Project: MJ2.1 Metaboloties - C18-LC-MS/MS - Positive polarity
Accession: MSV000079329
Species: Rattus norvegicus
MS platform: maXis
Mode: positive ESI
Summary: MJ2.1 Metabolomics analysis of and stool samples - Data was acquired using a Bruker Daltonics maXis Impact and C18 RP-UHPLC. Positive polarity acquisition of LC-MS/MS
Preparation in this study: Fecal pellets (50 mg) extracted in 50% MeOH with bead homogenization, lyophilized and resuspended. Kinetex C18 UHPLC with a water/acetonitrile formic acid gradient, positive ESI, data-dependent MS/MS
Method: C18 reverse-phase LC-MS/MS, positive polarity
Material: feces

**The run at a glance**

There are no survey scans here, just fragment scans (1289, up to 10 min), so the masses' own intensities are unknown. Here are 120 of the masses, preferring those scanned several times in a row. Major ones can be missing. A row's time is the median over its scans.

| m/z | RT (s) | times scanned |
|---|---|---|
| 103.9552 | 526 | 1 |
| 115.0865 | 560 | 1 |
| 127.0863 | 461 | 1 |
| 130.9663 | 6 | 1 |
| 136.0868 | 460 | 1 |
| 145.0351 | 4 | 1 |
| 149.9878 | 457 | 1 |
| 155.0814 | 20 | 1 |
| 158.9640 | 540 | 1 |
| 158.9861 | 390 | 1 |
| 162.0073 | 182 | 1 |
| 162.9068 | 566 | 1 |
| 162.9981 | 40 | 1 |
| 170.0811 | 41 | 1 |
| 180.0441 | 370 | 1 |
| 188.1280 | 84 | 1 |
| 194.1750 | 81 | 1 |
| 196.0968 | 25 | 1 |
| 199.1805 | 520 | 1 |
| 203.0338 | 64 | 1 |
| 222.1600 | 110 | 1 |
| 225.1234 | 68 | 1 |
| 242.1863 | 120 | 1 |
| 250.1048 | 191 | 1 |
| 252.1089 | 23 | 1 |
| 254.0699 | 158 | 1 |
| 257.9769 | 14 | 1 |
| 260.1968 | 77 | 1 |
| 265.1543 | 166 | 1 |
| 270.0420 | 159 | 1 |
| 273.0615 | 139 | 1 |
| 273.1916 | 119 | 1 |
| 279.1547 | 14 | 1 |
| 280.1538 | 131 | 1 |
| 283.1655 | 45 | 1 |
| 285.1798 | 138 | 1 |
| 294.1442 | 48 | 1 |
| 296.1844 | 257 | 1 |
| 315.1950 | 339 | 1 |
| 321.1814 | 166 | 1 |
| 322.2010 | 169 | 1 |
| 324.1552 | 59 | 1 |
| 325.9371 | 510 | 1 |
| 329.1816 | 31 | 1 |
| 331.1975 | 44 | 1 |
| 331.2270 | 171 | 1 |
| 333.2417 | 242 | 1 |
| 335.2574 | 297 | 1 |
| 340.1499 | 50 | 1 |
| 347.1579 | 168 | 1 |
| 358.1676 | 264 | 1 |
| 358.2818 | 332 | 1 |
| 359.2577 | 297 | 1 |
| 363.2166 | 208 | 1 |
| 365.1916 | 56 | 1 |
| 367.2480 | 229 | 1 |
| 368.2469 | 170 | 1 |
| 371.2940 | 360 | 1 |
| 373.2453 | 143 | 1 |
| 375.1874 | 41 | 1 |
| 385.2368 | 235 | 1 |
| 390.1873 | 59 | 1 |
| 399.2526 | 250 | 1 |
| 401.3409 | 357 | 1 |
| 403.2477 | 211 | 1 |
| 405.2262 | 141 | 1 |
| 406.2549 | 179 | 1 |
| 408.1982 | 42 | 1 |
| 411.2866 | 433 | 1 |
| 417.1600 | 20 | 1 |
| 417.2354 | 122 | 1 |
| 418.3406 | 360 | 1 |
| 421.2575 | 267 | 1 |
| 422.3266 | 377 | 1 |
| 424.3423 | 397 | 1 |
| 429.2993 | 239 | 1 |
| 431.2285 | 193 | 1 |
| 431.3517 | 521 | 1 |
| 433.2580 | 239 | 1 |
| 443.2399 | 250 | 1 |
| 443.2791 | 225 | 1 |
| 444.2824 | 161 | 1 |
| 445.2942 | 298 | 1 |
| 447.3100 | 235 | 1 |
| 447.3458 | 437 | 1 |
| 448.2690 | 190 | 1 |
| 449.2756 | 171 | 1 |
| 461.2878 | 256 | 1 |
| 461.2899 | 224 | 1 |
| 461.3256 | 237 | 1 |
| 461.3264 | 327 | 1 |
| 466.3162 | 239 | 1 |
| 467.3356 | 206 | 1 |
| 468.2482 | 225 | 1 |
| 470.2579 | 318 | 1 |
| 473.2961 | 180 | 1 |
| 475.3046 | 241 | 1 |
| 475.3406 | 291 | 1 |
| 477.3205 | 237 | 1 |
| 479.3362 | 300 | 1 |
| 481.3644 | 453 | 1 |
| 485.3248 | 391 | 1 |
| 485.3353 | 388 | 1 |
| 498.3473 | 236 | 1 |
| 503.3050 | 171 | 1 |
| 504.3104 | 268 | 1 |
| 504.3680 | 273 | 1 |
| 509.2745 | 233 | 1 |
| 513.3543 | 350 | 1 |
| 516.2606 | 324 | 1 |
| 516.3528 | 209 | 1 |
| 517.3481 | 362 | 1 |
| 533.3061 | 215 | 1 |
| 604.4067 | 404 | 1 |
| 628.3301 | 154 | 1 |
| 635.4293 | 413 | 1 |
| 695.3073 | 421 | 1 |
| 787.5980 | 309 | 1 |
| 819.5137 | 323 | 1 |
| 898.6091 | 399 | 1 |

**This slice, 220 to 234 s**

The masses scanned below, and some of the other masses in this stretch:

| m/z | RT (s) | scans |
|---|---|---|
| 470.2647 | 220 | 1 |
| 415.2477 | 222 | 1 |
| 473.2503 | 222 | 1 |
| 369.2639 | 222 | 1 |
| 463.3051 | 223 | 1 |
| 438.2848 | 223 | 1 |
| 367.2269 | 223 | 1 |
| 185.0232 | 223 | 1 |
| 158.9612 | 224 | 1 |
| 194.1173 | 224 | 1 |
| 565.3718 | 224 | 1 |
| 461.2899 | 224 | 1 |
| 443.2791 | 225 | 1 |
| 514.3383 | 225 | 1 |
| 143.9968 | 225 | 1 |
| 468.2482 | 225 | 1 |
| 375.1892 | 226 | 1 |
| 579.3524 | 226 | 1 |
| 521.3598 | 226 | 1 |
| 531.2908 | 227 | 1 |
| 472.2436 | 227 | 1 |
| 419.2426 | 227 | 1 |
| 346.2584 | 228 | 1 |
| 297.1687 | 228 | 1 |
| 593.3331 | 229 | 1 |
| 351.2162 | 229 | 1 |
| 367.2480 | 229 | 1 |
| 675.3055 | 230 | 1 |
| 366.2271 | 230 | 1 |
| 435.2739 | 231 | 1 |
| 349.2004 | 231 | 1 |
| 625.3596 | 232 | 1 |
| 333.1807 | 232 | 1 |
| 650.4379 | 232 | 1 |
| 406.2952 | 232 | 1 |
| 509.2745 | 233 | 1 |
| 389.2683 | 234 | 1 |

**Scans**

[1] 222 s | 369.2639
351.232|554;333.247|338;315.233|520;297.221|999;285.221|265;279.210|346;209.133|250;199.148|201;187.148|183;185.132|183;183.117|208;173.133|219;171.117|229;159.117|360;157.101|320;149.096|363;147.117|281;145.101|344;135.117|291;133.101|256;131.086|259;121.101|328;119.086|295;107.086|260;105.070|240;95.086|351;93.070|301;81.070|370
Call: C21H37O5+; most likely C21H36O5 as [M+H]+. No structure assigned.
Possible structures for C21H36O5 [M+H]+ (probability): Beta-Cortol, CC12CCC(O)CC1CCC1C2C(O)CC2(C)C1CCC2(O)C(O)CO: 0.17; CC(O)C1CC(O)C2(O)C3CCC4CC(O)CCC4(CO)C3CCC12C: 0.04; something else: 0.79
Fragment ions: 81.070 C6H9+; 93.070 C7H9+; 95.086 C7H11+; 105.070 C8H9+; 107.086 C8H11+; 119.086 C9H11+; 121.101 C9H13+; 131.086 C10H11+; 133.101 C10H13+; 135.117 C10H15+; 145.101 C11H13+; 147.117 C11H15+; 149.096 C10H13O+; 157.101 C12H13+; 159.117 C12H15+; 171.117 C13H15+; 173.133 C13H17+; 183.117 C14H15+; 185.132 C14H17+; 187.148 C14H19+; 199.148 C15H19+; 279.210 C21H27+; 285.221 C20H29O+; 297.221 C21H29O+; 315.233 C21H31O2+

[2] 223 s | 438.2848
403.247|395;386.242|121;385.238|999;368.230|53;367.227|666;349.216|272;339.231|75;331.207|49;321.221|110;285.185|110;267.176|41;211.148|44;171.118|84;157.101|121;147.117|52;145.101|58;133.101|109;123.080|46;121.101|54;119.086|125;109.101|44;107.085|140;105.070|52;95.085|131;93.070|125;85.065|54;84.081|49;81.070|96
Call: Level 3: related to the [M+NH4]+ ion of Dehydrocholic acid, CC(CCC(=O)O)C1CCC2C3C(=O)CC4CC(=O)CCC4(C)C3CC(=O)C12C, with +H2O (+18.0106 Da). That gives C24H40NO6+. The link is tentative.
Fragment ions: 81.070 C6H9+; 85.065 C5H9O+; 93.070 C7H9+; 95.085 C7H11+; 105.070 C8H9+; 107.085 C8H11+; 119.086 C9H11+; 123.080 C8H11O+; 145.101 C11H13+; 147.117 C11H15+; 157.101 C12H13+; 171.118 C13H15+; 211.148 C16H19+; 321.221 C23H29O+; 339.231 C23H31O2+; 349.216 C24H29O2+; 367.227 C24H31O3+; 385.238 C24H33O4+; 403.247 C24H35O5+

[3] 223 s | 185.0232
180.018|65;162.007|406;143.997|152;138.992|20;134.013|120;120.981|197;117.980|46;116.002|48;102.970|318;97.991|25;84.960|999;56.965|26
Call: Likely calcium adduct ion: CaC5H9N2O3+.

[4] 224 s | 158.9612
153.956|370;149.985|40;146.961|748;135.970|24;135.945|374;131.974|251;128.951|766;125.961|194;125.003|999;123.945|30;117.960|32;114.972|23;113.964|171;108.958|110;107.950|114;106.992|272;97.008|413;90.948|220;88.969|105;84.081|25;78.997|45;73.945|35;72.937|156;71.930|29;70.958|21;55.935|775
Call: Likely inorganic or metal-containing ion.

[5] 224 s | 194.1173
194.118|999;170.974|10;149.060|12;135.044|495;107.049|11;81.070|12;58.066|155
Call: Tentatively (4-carboxyphenyl)methyl-trimethylazanium, C[N+](C)(C)Cc1ccc(C(=O)O)cc1 (C11H16NO2, [M]+).
Possible structures for C11H16NO2 [M]+ (probability): (4-carboxyphenyl)methyl-trimethylazanium, C[N+](C)(C)Cc1ccc(C(=O)O)cc1: 0.57; (3-carboxyphenyl)methyl-trimethylazanium, C[N+](C)(C)Cc1cccc(C(=O)O)c1: 0.06; something else: 0.37
Fragment ions: 58.066 C3H8N+; 135.044 C8H7O2+; 194.118 C11H16NO2+ precursor

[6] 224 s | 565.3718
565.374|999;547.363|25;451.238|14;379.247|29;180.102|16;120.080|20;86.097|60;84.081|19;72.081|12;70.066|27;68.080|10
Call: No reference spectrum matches. No formula scored well. Neutral losses: H2O to 547.363. Fragments with one fitting formula: 120.080 C8H10N+, 86.097 C5H12N+, 84.081 C5H10N+, 72.081 C4H10N+, 70.066 C4H8N+.

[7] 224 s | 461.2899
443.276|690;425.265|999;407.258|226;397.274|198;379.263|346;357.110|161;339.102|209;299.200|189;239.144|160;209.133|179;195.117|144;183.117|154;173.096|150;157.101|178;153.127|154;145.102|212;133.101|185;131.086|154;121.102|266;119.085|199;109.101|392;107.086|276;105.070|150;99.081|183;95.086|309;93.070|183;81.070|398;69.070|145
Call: Composition C27H41O6+; not identified further.
Possible structures for C27H40O6 [M+H]+ (probability): Lucidenic acid N, CC(CCC(=O)O)C1CC(=O)C2(C)C3=C(C(=O)CC12C)C1(C)CCC(O)C(C)(C)C1CC3O: 0.13; something else: 0.87
Fragment ions: 69.070 C5H9+; 81.070 C6H9+; 93.070 C7H9+; 95.086 C7H11+; 99.081 C6H11O+; 105.070 C8H9+; 107.086 C8H11+; 109.101 C8H13+; 119.085 C9H11+; 121.102 C9H13+; 131.086 C10H11+; 133.101 C10H13+; 145.102 C11H13+; 153.127 C10H17O+; 157.101 C12H13+; 173.096 C12H13O+; 183.117 C14H15+; 195.117 C15H15+; 209.133 C16H17+; 239.144 C17H19O+; 299.200 C20H27O2+; 379.263 C26H35O2+; 397.274 C26H37O3+; 407.258 C27H35O3+

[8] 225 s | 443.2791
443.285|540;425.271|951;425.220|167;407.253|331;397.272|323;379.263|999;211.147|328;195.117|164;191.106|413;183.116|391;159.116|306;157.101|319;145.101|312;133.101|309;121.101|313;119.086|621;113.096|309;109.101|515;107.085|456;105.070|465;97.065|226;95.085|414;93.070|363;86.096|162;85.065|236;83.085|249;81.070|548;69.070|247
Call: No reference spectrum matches. No formula scored well. Neutral losses: CH2O2 + H2O to 379.263. Fragments with one fitting formula: 159.116 C12H15+, 157.101 C12H13+, 145.101 C11H13+, 133.101 C10H13+, 121.101 C9H13+, 119.086 C9H11+, 109.101 C8H13+, 107.085 C8H11+, 105.070 C8H9+, 97.065 C6H9O+, 95.085 C7H11+, 93.070 C7H9+, 86.096 C5H12N+, 85.065 C5H9O+, 83.085 C6H11+, 81.070 C6H9+, 69.070 C5H9+.

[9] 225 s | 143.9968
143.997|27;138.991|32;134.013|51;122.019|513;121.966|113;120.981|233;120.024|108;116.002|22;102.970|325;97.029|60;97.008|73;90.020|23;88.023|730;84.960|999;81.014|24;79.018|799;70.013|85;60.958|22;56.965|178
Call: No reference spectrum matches. No formula scored well. Fragments with one fitting formula: 97.029 C5H5O2+, 79.018 C5H3O+.

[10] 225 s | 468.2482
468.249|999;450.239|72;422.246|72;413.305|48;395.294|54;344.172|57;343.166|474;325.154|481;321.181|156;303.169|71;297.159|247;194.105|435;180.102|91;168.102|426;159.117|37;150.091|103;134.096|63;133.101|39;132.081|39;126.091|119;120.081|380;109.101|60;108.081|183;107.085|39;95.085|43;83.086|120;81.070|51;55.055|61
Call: Ion formula probably C26H34N3O5+.
Fragment ions: 55.055 C4H7+; 81.070 C6H9+; 83.086 C6H11+; 95.085 C7H11+; 107.085 C8H11+; 108.081 C7H10N+; 109.101 C8H13+; 120.081 C8H10N+; 126.091 C7H12NO+; 132.081 C9H10N+; 133.101 C10H13+; 134.096 C9H12N+; 150.091 C9H12NO+; 159.117 C12H15+; 168.102 C9H14NO2+; 180.102 C10H14NO2+; 194.105 C10H14N2O2+•; 297.159 C18H21N2O2+; 303.169 C17H23N2O3+; 321.181 C17H25N2O4+; 325.154 C19H21N2O3+; 343.166 C19H23N2O4+; 450.239 C26H32N3O4+; 468.249 C26H34N3O5+ precursor

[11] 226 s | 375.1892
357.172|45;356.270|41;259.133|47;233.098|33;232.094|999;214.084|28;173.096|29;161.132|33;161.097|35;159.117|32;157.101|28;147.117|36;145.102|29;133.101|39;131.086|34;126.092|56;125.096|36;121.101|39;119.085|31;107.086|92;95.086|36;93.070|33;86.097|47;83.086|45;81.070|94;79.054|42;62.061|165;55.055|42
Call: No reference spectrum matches. No formula scored well. Fragments with one fitting formula: 126.092 C7H12NO+, 107.086 C8H11+, 81.070 C6H9+, 62.061 C2H8NO+.

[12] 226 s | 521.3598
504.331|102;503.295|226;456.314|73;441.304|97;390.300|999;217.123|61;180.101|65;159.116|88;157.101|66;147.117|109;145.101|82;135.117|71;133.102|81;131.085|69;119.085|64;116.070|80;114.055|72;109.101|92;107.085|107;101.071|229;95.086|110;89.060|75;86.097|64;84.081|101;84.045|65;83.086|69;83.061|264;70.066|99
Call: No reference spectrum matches. Formula candidates: C30H45N6O2+ 0.30; C26H53N2O6S+ 0.28; C29H49N2O6+ 0.16. Fragments with one fitting formula: 159.116 C12H15+, 157.101 C12H13+, 147.117 C11H15+, 145.101 C11H13+, 135.117 C10H15+, 133.102 C10H13+, 131.085 C10H11+, 119.085 C9H11+, 116.070 C5H10NO2+, 114.055 C5H8NO2+, 109.101 C8H13+, 107.085 C8H11+, 101.071 C4H9N2O+, 95.086 C7H11+, 89.060 C4H9O2+, 86.097 C5H12N+, 84.081 C5H10N+, 84.045 C4H6NO+, 83.086 C6H11+, 83.061 C4H7N2+, 70.066 C4H8N+.

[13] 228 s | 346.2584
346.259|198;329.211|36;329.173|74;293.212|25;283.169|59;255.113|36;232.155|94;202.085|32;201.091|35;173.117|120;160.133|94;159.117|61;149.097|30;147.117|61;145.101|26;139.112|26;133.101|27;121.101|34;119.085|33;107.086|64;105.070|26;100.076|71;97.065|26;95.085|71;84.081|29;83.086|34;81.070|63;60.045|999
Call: Composition C18H36NO5+; not identified further.
Fragment ions: 60.045 C2H6NO+; 81.070 C6H9+; 95.085 C7H11+; 100.076 C5H10NO+; 107.086 C8H11+; 147.117 C11H15+; 159.117 C12H15+; 160.133 C8H18NO2+; 173.117 C9H17O3+; 232.155 C11H22NO4+; 346.259 C18H36NO5+ precursor

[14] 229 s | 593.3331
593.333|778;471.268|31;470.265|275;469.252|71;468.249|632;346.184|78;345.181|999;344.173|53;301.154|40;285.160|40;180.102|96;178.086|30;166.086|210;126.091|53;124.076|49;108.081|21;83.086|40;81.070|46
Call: Tentatively Urobilinogen, CCC1=C(C)C(Cc2[nH]c(Cc3[nH]c(CC4NC(=O)C(C)=C4CC)c(C)c3CCC(=O)O)c(CCC(=O)O)c2C)NC1=O (C33H44N4O6, [M+H]+). Class: Tetrapyrroles and derivatives.
Possible structures for C33H44N4O6 [M+H]+ (probability): Urobilinogen, CCC1=C(C)C(Cc2[nH]c(Cc3[nH]c(CC4NC(=O)C(C)=C4CC)c(C)c3CCC(=O)O)c(CCC(=O)O)c2C)NC1=O: 0.54; something else: 0.46
Fragment ions: 81.070 C6H9+; 124.076 C7H10NO+; 126.091 C7H12NO+; 166.086 C9H12NO2+; 180.102 C10H14NO2+; 301.154 C17H21N2O3+; 345.181 C19H25N2O4+; 468.249 C26H34N3O5+; 470.265 C26H36N3O5+; 593.333 C33H45N4O6+ precursor

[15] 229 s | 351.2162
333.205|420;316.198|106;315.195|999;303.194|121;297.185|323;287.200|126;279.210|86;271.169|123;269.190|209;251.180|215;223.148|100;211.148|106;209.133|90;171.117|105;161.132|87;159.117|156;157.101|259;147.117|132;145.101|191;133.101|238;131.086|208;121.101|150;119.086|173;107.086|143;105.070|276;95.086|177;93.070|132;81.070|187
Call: C20H31O5+; most likely C20H30O5 as [M+H]+. No structure assigned.
Fragment ions: 81.070 C6H9+; 93.070 C7H9+; 95.086 C7H11+; 105.070 C8H9+; 107.086 C8H11+; 119.086 C9H11+; 121.101 C9H13+; 131.086 C10H11+; 133.101 C10H13+; 145.101 C11H13+; 147.117 C11H15+; 157.101 C12H13+; 159.117 C12H15+; 161.132 C12H17+; 171.117 C13H15+; 223.148 C17H19+; 251.180 C19H23+; 269.190 C19H25O+; 271.169 C18H23O2+; 287.200 C19H27O2+; 297.185 C20H25O2+; 303.194 C19H27O3+; 315.195 C20H27O3+; 333.205 C20H29O4+

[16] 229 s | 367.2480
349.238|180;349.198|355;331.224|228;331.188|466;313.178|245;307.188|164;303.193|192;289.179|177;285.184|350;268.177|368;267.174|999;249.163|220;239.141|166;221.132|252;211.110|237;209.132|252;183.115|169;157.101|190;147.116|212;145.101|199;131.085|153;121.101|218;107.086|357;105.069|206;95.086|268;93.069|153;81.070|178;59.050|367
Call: [M+H]+ of C21H34O5; a weak lead is CC12CCC(O)CC1CCC1C2C(O)CC2(C)C1CCC2(O)C(=O)CO or something close to it. Class: Steroids and steroid derivatives.
Possible structures for C21H34O5 [M+H]+ (probability): CC12CCC(O)CC1CCC1C2C(O)CC2(C)C1CCC2(O)C(=O)CO: 0.36; something else: 0.64
Fragment ions: 59.050 C3H7O+; 81.070 C6H9+; 93.069 C7H9+; 95.086 C7H11+; 105.069 C8H9+; 107.086 C8H11+; 121.101 C9H13+; 131.085 C10H11+; 145.101 C11H13+; 147.116 C11H15+; 157.101 C12H13+; 249.163 C19H21+; 267.174 C19H23O+; 285.184 C19H25O2+; 289.179 C18H25O3+; 349.238 C21H33O4+

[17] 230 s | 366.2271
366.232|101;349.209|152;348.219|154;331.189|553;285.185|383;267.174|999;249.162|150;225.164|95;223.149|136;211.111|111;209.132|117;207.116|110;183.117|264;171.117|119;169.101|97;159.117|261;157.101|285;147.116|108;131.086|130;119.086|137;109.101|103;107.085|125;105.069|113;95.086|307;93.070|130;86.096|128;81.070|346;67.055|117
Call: Composition C20H32NO5+; not identified further.
Fragment ions: 67.055 C5H7+; 81.070 C6H9+; 93.070 C7H9+; 95.086 C7H11+; 105.069 C8H9+; 107.085 C8H11+; 109.101 C8H13+; 119.086 C9H11+; 131.086 C10H11+; 147.116 C11H15+; 157.101 C12H13+; 159.117 C12H15+; 169.101 C13H13+; 171.117 C13H15+; 183.117 C14H15+; 225.164 C17H21+; 267.174 C19H23O+; 285.185 C19H25O2+; 331.189 C20H27O4+; 366.232 C20H32NO5+ precursor

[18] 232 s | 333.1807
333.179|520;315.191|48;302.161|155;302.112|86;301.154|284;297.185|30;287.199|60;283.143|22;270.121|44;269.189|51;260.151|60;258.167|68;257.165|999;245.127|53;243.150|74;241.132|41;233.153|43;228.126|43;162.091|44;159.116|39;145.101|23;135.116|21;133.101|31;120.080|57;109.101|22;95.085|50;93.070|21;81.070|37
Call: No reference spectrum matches. Formula candidates: C18H25N2O4+ 0.58. The first would be C18H24N2O4 as [M+H]+. Under C18H25N2O4+: assigned product ions: 301.154 C17H21N2O3+, 257.165 C16H21N2O+, 243.150 C15H19N2O+, 233.153 C15H21O2+, 162.091 C10H12NO+, 120.080 C8H10N+, 95.085 C7H11+. Neutral losses: CH4O to 301.154.

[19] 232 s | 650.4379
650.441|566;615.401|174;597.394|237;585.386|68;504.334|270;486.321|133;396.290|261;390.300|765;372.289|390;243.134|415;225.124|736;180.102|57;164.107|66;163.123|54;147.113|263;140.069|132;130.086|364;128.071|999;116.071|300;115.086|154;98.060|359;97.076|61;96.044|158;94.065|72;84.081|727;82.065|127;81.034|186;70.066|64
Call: Ion formula probably C35H60N3O8+.
Fragment ions: 70.066 C4H8N+; 81.034 C5H5O+; 82.065 C5H8N+; 84.081 C5H10N+; 94.065 C6H8N+; 96.044 C5H6NO+; 97.076 C5H9N2+; 98.060 C5H8NO+; 115.086 C5H11N2O+; 116.071 C5H10NO2+; 128.071 C6H10NO2+; 130.086 C6H12NO2+; 147.113 C6H15N2O2+; 163.123 C10H15N2+; 164.107 C10H14NO+; 180.102 C10H14NO2+; 225.124 C11H17N2O3+; 243.134 C11H19N2O4+; 372.289 C24H38NO2+; 390.300 C24H40NO3+; 396.290 C26H38NO2+; 486.321 C29H44NO5+; 504.334 C29H46NO6+; 615.401 C35H55N2O7+; 650.441 C35H60N3O8+ precursor

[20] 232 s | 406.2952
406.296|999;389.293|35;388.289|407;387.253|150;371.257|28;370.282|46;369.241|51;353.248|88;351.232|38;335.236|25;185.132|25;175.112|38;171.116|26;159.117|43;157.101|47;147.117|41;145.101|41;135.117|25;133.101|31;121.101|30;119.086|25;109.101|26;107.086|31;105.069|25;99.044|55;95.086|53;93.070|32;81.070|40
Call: Ion formula probably C24H40NO4+.

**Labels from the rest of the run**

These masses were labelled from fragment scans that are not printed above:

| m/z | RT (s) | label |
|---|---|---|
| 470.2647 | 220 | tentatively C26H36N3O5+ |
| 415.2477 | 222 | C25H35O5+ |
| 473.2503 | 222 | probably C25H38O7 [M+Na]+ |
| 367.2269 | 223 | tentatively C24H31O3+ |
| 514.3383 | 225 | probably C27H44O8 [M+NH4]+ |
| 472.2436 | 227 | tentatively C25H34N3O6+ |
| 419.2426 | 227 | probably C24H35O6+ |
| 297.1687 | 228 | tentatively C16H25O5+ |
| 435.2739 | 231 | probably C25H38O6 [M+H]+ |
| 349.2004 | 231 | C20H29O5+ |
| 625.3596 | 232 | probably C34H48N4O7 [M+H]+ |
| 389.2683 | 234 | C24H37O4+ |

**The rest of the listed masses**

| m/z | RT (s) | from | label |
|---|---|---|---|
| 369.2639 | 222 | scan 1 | probably C21H36O5 [M+H]+ |
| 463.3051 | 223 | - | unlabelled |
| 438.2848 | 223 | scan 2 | C24H40NO6+ |
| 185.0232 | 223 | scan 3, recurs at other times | probably a calcium adduct ion (perhaps background, or a peak's tail) |
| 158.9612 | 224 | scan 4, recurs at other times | probably an inorganic or metal-containing ion (perhaps background, or a peak's tail) |
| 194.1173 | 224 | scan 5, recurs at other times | tentatively (4-carboxyphenyl)methyl-trimethylazanium, C11H16NO2 [M]+, usually a lab contaminant (perhaps background, or a peak's tail) |
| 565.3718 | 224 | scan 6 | unlabelled |
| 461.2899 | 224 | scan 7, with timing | probably [M+H-2H2O]+ of the molecule that gives 514.3383 (C27H44O8) |
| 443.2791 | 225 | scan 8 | unlabelled |
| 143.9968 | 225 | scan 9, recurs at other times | unlabelled (perhaps background, or a peak's tail) |
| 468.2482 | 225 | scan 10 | tentatively C26H34N3O5+ |
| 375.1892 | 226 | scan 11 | unlabelled |
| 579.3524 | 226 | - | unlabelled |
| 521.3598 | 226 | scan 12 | unlabelled |
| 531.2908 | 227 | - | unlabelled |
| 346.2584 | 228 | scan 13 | C18H36NO5+ |
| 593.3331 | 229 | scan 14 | tentatively Urobilinogen, C33H44N4O6 [M+H]+ |
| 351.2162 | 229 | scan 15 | probably C20H30O5 [M+H]+ |
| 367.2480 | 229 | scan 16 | tentatively CC12CCC(O)CC1CCC1C2C(O)CC2(C)C1CCC2(O)C(=O)CO or an isomer, C21H34O5 [M+H]+ |
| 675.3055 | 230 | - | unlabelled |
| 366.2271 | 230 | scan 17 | C20H32NO5+ |
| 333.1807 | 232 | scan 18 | unlabelled |
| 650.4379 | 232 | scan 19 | tentatively C35H60N3O8+ |
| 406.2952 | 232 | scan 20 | tentatively C24H40NO4+ |
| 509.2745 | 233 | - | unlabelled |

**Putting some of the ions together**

- At 225 s, 2 masses probably come from one molecule, C27H44O8: 514.3383 [M+NH4]+ and 461.2899 [M+H-2H2O]+.